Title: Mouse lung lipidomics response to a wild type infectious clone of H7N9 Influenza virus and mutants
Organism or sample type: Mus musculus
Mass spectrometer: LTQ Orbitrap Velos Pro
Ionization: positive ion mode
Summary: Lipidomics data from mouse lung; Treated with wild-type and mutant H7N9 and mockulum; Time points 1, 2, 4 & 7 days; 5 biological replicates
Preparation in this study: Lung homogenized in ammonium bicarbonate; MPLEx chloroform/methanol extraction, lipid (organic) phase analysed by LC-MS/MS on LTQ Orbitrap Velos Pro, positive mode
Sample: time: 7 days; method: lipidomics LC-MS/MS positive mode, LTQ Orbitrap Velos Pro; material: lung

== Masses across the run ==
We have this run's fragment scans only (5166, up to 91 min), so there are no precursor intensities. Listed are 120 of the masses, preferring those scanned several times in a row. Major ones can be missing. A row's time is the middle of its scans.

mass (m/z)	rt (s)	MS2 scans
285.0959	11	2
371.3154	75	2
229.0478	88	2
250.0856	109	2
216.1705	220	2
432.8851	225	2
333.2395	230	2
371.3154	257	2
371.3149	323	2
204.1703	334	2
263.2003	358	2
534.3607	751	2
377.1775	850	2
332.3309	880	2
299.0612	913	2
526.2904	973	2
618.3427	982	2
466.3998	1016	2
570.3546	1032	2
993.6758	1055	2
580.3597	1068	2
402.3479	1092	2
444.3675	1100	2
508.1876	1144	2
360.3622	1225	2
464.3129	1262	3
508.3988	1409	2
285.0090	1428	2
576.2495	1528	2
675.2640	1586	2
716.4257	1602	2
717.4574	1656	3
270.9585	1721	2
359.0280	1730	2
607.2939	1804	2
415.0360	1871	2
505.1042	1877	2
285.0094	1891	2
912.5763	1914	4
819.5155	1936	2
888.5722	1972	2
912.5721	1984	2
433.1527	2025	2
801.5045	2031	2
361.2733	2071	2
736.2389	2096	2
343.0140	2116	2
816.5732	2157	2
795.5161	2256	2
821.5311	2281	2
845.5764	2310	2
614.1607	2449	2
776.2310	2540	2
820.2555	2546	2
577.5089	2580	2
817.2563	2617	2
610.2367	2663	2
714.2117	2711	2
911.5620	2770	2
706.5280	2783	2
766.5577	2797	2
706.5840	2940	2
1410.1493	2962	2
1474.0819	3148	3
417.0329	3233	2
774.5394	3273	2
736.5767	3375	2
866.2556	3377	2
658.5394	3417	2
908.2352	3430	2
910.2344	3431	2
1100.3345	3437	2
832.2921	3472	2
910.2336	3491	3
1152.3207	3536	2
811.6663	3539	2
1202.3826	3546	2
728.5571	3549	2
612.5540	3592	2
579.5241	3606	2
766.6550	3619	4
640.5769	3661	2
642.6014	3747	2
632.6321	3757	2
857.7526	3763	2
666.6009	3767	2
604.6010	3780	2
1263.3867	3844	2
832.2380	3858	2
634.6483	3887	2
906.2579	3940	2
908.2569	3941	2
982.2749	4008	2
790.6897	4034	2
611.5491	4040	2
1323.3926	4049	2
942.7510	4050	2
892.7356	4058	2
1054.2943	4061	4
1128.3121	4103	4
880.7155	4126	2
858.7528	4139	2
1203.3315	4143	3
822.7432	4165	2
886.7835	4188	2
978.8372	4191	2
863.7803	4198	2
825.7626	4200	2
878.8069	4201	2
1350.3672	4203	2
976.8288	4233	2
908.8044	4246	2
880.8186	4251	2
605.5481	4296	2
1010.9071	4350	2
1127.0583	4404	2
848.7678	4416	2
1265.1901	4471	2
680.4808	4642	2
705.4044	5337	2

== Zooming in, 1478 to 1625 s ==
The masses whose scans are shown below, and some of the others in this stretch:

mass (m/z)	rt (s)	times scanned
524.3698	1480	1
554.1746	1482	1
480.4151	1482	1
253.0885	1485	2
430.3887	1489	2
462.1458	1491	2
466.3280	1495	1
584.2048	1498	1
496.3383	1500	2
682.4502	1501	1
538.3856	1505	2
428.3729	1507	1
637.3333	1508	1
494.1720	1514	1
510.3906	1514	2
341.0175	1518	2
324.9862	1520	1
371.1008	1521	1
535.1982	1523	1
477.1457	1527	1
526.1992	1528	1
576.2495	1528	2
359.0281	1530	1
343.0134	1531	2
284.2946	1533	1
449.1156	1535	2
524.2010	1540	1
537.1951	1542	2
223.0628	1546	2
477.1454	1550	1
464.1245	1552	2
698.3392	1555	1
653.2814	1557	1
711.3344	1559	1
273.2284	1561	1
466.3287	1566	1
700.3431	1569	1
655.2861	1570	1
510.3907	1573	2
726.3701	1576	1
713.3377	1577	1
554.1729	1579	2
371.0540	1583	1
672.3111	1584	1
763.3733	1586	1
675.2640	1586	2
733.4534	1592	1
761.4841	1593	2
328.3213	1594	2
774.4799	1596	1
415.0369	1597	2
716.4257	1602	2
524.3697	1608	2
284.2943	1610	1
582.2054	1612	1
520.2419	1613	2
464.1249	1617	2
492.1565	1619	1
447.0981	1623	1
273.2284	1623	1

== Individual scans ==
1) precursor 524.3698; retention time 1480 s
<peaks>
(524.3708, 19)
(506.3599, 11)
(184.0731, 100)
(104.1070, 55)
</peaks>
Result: Fragments are those of a lysophosphatidylcholine. Mass fits LPC 18:0, C26H54NO7P, as [M+H]+.
Assigned peaks: m/z 524.3708 C26H55NO7P+ precursor; m/z 506.3599 C26H53NO6P+ loss of H2O; m/z 184.0731 C5H15NO4P+; m/z 104.1070 C5H14NO+

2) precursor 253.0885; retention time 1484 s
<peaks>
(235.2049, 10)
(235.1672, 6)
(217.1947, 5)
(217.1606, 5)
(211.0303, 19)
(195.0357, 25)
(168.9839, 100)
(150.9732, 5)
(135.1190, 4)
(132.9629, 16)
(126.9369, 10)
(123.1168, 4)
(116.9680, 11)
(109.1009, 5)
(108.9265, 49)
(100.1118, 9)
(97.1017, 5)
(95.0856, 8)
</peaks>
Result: Small ions: 109.1009 C8H13+, 97.1017 C7H13+, 95.0856 C7H11+.

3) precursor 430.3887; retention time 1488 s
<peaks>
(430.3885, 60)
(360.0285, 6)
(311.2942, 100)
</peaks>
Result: Tentative composition C25H52NO4+.
Assigned peaks: m/z 430.3885 C25H52NO4+ precursor; m/z 311.2942 C20H39O2+

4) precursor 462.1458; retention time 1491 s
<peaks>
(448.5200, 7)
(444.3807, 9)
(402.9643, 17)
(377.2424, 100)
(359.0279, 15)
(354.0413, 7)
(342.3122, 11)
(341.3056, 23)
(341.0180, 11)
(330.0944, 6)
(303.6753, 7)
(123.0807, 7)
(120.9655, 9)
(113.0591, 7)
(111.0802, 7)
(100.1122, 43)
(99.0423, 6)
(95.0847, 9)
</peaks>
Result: Small ions: 123.0807 C8H11O+, 100.1122 C6H14N+.

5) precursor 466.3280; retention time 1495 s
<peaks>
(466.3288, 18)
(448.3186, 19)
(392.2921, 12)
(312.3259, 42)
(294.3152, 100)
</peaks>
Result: Ion C23H49NO6P+, likely [M+H]+ of C23H48NO6P; structure open.
Assigned peaks: m/z 466.3288 C23H49NO6P+ precursor; m/z 448.3186 C23H47NO5P+ loss of H2O; m/z 392.2921 C20H43NO4P+ loss of C3H6O2; m/z 312.3259 C20H42NO+; m/z 294.3152 C20H40N+

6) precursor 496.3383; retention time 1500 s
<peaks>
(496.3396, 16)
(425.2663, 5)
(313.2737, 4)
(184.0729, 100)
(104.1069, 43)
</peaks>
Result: Lipid: LPC 16:0 (C24H50NO7P, [M+H]+).
Assigned peaks: m/z 496.3396 C24H51NO7P+ precursor; m/z 425.2663 C20H42O7P+ loss of C4H9N; m/z 313.2737 C19H37O3+; m/z 184.0729 C5H15NO4P+; m/z 104.1069 C5H14NO+

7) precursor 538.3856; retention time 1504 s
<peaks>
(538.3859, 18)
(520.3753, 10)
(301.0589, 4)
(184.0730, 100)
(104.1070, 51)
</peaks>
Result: Lipid: LPC 19:0 (C27H56NO7P, [M+H]+). The spectrum gives chain length, not branching or attachment site.
Assigned peaks: m/z 538.3859 C27H57NO7P+ precursor; m/z 520.3753 C27H55NO6P+ loss of H2O; m/z 184.0730 C5H15NO4P+; m/z 104.1070 C5H14NO+

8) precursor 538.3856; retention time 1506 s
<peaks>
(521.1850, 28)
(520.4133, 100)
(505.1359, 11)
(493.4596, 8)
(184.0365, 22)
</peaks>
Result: Tentative composition C27H57NO7P+. Some main peaks are unassigned, so the spectrum may be mixed.

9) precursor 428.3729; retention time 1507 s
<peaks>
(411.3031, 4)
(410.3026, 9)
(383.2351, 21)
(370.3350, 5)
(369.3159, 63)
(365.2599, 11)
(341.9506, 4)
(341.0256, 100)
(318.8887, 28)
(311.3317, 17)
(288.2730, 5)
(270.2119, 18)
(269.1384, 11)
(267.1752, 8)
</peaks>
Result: Tentative composition C25H50NO4+. Some main peaks are unassigned, so the spectrum may be mixed.

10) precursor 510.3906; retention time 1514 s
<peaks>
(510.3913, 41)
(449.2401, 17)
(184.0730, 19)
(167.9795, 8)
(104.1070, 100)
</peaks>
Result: Tentatively the lipid LPC O-18:0 (C26H56NO6P, [M+H]+).
Assigned peaks: m/z 510.3913 C26H57NO6P+ precursor; m/z 184.0730 C5H15NO4P+; m/z 104.1070 C5H14NO+

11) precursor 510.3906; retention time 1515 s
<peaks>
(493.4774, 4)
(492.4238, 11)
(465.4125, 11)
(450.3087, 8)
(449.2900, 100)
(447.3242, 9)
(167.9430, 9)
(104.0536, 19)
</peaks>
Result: Composition C26H57NO6P+; not identified further. A better scan would help confirm this. Some main peaks are unassigned, so the spectrum may be mixed.

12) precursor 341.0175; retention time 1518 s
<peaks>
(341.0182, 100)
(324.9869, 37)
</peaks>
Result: Tentative formulas, best first: C14H14ClN2O2S2+ 0.14.

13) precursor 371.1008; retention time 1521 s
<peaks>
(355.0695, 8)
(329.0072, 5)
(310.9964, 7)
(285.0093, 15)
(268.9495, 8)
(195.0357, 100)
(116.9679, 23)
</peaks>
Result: Likely siloxane background ion. A better scan would help confirm this.

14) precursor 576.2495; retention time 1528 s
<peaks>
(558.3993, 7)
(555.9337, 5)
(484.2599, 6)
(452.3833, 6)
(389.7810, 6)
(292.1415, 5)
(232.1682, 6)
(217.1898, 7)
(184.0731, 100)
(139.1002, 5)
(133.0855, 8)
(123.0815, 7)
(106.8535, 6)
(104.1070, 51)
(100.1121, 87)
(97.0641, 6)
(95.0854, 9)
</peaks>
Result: Small ions: 104.1070 C5H14NO+, 100.1121 C6H14N+, 95.0854 C7H11+. Often a marker: 104.1070 (choline); isomers are possible.

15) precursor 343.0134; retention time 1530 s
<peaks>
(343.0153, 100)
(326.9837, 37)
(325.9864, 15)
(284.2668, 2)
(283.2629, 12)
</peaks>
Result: Likely inorganic or metal-containing ion.

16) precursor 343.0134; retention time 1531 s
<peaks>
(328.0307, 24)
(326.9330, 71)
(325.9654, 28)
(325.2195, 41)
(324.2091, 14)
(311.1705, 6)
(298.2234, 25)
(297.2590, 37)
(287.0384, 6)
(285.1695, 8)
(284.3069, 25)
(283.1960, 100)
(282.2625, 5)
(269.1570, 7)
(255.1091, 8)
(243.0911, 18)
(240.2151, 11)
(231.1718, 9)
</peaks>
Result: Likely inorganic or metal-containing ion. A better scan would help confirm this.

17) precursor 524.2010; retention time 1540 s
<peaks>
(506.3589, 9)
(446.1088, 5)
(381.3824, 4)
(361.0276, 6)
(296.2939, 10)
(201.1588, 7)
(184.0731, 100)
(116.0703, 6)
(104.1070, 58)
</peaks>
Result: Tentative formulas, best first: C27H30N3O8+ 0.15. Small ions: 116.0703 C5H10NO2+, 104.1070 C5H14NO+. Often a marker: 104.1070 (choline); isomers are possible.

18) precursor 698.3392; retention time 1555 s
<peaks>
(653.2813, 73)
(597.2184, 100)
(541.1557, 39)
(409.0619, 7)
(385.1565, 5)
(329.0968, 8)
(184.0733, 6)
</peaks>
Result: Tentative formulas, best first: C34H52NO14+ 0.10. Neutral losses: C2H7N to 653.2813.

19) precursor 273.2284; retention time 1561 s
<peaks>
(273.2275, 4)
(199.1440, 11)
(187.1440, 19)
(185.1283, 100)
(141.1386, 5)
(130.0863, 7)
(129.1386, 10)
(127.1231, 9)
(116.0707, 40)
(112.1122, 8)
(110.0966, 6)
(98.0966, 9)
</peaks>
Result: Ion C13H29N4O2+, likely [M+H]+ of C13H28N4O2; structure open.
Assigned peaks: m/z 273.2275 C13H29N4O2+ precursor; m/z 199.1440 C10H19N2O2+ loss of C3H10N2; m/z 187.1440 C9H19N2O2+ loss of C4H10N2; m/z 185.1283 C9H17N2O2+ loss of C4H12N2; m/z 141.1386 C8H17N2+; m/z 130.0863 C6H12NO2+; m/z 129.1386 C7H17N2+; m/z 127.1231 C7H15N2+; m/z 116.0707 C5H10NO2+; m/z 112.1122 C7H14N+; m/z 110.0966 C7H12N+; m/z 98.0966 C6H12N+

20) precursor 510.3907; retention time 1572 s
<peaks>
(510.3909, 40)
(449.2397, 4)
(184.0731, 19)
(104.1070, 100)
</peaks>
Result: Likely the lipid LPC O-18:0 (C26H56NO6P, [M+H]+).
Assigned peaks: m/z 510.3909 C26H57NO6P+ precursor; m/z 184.0731 C5H15NO4P+; m/z 104.1070 C5H14NO+

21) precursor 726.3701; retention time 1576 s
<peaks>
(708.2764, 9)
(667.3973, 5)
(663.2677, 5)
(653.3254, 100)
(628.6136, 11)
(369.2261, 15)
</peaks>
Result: Tentative formulas, best first: C33H60NO14S+ 0.28.

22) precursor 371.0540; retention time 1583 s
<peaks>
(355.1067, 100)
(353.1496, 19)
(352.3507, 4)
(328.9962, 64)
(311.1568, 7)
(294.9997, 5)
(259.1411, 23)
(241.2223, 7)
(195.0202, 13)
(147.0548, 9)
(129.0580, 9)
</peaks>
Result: Likely metal adduct ion. A better scan would help confirm this.

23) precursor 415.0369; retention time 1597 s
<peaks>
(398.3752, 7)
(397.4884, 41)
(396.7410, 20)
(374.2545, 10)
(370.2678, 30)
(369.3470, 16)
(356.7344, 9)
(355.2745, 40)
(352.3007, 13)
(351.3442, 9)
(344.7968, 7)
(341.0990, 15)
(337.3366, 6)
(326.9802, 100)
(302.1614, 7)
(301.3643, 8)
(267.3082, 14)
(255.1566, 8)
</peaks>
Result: Likely inorganic or metal-containing ion. A better scan would help confirm this.

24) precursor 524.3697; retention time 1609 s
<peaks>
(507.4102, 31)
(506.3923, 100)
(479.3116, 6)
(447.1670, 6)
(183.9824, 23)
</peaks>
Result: Tentative composition C26H55NO7P+. Some main peaks are unassigned, so the spectrum may be mixed.

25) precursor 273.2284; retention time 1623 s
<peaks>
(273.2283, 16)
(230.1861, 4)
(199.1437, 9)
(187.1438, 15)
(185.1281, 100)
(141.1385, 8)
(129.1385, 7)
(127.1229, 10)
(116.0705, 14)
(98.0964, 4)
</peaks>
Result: Ion C13H29N4O2+, likely [M+H]+ of C13H28N4O2; structure open.
Assigned peaks: m/z 273.2283 C13H29N4O2+ precursor; m/z 230.1861 C11H24N3O2+ loss of C2H5N; m/z 199.1437 C10H19N2O2+ loss of C3H10N2; m/z 187.1438 C9H19N2O2+ loss of C4H10N2; m/z 185.1281 C9H17N2O2+ loss of C4H12N2; m/z 141.1385 C8H17N2+; m/z 129.1385 C7H17N2+; m/z 127.1229 C7H15N2+; m/z 116.0705 C5H10NO2+; m/z 98.0964 C6H12N+

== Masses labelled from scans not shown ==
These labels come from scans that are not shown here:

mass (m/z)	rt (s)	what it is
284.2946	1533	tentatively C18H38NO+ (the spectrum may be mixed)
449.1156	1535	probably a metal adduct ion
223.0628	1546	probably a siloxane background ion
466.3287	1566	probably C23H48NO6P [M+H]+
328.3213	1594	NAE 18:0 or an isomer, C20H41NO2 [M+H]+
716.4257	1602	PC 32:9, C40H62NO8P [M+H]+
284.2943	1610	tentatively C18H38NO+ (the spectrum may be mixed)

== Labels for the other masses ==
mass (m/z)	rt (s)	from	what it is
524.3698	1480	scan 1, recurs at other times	LPC 18:0, C26H54NO7P [M+H]+ (perhaps background, or a peak's tail)
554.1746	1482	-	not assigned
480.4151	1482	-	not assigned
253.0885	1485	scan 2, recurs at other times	not assigned (perhaps background, or a peak's tail)
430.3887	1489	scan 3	tentatively C25H52NO4+
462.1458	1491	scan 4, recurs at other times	not assigned (perhaps background, or a peak's tail)
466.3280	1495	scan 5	probably C23H48NO6P [M+H]+
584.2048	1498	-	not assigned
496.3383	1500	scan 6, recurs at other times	LPC 16:0, C24H50NO7P [M+H]+ (perhaps background, or a peak's tail)
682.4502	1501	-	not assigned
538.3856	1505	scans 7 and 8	LPC 19:0, C27H56NO7P [M+H]+
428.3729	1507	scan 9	tentatively C25H50NO4+ (the spectrum may be mixed)
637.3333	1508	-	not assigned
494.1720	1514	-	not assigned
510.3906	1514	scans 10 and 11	tentatively LPC O-18:0, C26H56NO6P [M+H]+
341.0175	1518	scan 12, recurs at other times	not assigned (perhaps background, or a peak's tail)
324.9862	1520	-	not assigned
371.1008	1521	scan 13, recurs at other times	probably a siloxane background ion (perhaps background, or a peak's tail)
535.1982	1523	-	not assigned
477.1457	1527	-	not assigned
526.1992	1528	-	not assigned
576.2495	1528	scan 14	not assigned
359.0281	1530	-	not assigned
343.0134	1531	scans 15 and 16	probably an inorganic or metal-containing ion
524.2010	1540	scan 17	not assigned
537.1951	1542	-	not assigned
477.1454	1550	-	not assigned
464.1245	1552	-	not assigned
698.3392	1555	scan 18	not assigned
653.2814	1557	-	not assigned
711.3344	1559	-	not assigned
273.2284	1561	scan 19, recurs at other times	probably C13H28N4O2 [M+H]+ (perhaps background, or a peak's tail)
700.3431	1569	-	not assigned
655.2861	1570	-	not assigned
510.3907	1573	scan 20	likely LPC O-18:0, C26H56NO6P [M+H]+
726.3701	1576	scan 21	not assigned
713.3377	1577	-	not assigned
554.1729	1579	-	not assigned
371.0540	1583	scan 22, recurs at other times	probably a metal adduct ion (perhaps background, or a peak's tail)
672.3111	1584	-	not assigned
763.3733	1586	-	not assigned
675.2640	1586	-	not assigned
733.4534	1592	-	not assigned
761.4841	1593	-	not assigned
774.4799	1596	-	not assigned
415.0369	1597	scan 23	probably an inorganic or metal-containing ion
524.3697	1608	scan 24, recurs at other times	tentatively C26H55NO7P+ (the spectrum may be mixed) (perhaps background, or a peak's tail)
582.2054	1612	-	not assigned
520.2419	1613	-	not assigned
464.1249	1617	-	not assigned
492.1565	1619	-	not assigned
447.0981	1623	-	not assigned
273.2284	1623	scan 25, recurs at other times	probably C13H28N4O2 [M+H]+ (perhaps background, or a peak's tail)